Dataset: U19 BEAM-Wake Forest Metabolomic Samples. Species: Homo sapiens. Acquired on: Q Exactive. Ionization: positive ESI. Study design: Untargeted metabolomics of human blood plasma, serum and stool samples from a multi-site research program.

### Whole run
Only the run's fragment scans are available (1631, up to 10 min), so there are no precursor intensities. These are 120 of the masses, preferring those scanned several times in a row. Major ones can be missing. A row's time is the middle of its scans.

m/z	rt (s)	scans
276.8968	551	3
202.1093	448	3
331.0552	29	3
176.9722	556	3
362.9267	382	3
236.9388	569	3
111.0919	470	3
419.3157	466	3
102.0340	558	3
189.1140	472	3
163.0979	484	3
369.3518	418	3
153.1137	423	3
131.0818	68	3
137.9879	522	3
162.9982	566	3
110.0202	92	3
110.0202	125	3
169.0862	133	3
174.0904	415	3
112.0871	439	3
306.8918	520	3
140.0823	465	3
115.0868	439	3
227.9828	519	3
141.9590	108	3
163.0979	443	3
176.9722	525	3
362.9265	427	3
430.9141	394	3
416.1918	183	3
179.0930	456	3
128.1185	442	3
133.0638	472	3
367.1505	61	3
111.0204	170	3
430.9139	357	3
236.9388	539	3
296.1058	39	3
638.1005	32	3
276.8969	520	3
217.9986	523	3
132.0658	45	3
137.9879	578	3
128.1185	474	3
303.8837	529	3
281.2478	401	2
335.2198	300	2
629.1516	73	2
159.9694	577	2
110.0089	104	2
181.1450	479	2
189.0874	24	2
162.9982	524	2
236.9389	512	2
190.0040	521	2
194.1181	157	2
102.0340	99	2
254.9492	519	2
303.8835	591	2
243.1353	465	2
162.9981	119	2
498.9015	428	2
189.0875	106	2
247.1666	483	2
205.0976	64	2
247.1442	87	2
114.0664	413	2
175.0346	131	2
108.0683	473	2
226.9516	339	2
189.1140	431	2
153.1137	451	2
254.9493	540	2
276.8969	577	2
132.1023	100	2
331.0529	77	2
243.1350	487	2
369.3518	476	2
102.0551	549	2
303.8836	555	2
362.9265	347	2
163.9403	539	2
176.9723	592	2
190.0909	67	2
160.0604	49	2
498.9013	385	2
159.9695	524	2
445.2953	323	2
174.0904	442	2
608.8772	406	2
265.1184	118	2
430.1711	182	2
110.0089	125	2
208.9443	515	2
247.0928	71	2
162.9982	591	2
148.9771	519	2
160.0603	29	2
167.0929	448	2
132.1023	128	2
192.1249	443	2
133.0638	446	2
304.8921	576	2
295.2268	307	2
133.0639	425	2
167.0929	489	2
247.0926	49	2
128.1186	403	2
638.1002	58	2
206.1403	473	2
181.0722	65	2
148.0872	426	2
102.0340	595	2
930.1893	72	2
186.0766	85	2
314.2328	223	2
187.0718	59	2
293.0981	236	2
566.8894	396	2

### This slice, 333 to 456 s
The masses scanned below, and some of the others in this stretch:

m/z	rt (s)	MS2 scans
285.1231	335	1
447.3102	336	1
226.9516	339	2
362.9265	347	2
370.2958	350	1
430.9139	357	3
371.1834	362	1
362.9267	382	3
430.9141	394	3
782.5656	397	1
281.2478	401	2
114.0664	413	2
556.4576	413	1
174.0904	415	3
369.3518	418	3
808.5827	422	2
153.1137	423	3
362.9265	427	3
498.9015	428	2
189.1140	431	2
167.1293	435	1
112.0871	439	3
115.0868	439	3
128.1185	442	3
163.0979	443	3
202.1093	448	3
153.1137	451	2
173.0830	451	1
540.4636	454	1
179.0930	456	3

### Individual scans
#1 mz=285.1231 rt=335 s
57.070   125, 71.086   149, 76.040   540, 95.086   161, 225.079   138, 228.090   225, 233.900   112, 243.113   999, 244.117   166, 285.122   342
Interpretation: Neutral losses: C2H2O to 243.113. Fragments with one fitting formula: 95.086 C7H11+, 76.040 C2H6NO2+, 71.086 C5H11+, 57.070 C4H9+. Candidate ion formulas, none certain: C16H17N2O3+ 0.44. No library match.

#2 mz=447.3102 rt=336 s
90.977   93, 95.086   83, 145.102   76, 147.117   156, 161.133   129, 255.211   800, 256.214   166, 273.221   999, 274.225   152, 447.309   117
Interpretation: Likely formula C27H42O5 ([M+H]+, ion C27H43O5+). Estimated probability 0.94.
Assigned peaks:
- 447.309 = C27H43O5+ precursor
- 273.221 = C19H29O+
- 255.211 = C19H27+
- 161.133 = C12H17+
- 147.117 = C11H15+
- 145.102 = C11H13+
- 95.086 = C7H11+

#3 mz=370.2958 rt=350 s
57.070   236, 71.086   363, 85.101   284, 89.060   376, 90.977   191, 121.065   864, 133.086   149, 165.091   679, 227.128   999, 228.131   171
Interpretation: Ion formula C21H40NO4+; adduct and structure open. Estimated probability 1.00.
Assigned peaks:
- 227.128 = C12H19O4+
- 165.091 = C10H13O2+
- 121.065 = C8H9O+
- 85.101 = C6H13+
- 71.086 = C5H11+
- 57.070 = C4H9+

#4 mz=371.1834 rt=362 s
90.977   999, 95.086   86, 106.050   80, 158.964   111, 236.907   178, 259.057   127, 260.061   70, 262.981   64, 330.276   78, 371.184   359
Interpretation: Ion formula C20H28NaO5+; adduct and structure open. This ion alone may not settle the call. Some main peaks are unassigned, so the spectrum may be mixed.

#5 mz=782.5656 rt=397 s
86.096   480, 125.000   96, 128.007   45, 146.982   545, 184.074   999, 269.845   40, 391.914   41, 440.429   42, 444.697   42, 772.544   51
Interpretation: Ion formula C42H82NNaO8P+; adduct and structure open. Estimated probability 0.95. Class: Glycerophospholipids.
Assigned peaks:
- 146.982 = C2H5NaO4P+
- 86.096 = C5H12N+

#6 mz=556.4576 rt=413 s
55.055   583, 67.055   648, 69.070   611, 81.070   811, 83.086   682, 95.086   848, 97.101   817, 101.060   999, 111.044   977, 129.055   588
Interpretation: Likely formula C32H58O6 ([M+NH4]+, ion C32H62NO6+). Estimated probability 0.74.
Assigned peaks:
- 129.055 = C6H9O3+
- 111.044 = C6H7O2+
- 101.060 = C5H9O2+
- 97.101 = C7H13+
- 95.086 = C7H11+
- 83.086 = C6H11+
- 81.070 = C6H9+
- 69.070 = C5H9+
- 67.055 = C5H7+
- 55.055 = C4H7+

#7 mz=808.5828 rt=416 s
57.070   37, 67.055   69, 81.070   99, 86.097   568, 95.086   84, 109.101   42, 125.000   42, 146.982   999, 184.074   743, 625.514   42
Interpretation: Tentative composition C44H84NNaO8P+. Estimated probability 0.52.
Assigned peaks:
- 146.982 = C2H5NaO4P+
- 109.101 = C8H13+
- 95.086 = C7H11+
- 86.097 = C5H12N+
- 81.070 = C6H9+
- 67.055 = C5H7+

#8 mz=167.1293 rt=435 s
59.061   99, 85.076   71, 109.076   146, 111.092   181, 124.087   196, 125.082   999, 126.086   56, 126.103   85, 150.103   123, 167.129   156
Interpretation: Ion formula C8H15N4+; adduct and structure open. Estimated probability 1.00.
Assigned peaks:
- 167.129 = C8H15N4+ precursor
- 150.103 = C8H12N3+
- 126.103 = C6H12N3+
- 125.082 = C5H9N4+
- 124.087 = C6H10N3+
- 111.092 = C6H11N2+
- 109.076 = C6H9N2+
- 85.076 = C4H9N2+
- 59.061 = C2H7N2+

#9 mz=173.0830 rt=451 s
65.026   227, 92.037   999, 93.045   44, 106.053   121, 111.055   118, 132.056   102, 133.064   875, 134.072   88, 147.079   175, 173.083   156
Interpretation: Fragments with one fitting formula: 132.056 C7H6N3+. No confident formula. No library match.

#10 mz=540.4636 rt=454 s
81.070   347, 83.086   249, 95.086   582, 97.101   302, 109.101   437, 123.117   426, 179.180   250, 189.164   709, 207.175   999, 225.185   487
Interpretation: Likely formula C32H58O5 ([M+NH4]+, ion C32H62NO5+). Estimated probability 0.93. Class: Fatty Acyls.
Assigned peaks:
- 225.185 = C14H25O2+
- 207.175 = C14H23O+
- 189.164 = C14H21+
- 179.180 = C13H23+
- 123.117 = C9H15+
- 109.101 = C8H13+
- 97.101 = C7H13+
- 95.086 = C7H11+
- 83.086 = C6H11+
- 81.070 = C6H9+

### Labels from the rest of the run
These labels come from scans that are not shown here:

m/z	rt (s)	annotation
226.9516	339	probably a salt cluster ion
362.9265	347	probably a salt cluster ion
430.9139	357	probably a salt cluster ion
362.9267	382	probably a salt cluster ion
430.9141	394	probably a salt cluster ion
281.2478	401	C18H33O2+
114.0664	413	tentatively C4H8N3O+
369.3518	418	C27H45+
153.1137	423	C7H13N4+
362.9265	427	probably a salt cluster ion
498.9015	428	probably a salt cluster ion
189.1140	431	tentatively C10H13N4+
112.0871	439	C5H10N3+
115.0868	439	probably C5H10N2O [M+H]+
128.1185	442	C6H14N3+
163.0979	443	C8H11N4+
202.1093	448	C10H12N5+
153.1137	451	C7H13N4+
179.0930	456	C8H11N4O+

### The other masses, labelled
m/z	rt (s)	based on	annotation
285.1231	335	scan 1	unassigned
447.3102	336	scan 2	probably C27H42O5 [M+H]+
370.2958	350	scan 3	C21H40NO4+
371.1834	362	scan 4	probably C20H28NaO5+ (the spectrum may be mixed)
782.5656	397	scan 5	C42H82NNaO8P+
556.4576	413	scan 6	probably C32H58O6 [M+NH4]+
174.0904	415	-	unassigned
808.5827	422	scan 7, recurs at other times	tentatively C44H84NNaO8P+ (perhaps background, or a peak's tail)
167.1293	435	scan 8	C8H15N4+
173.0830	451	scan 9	unassigned
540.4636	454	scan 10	probably C32H58O5 [M+NH4]+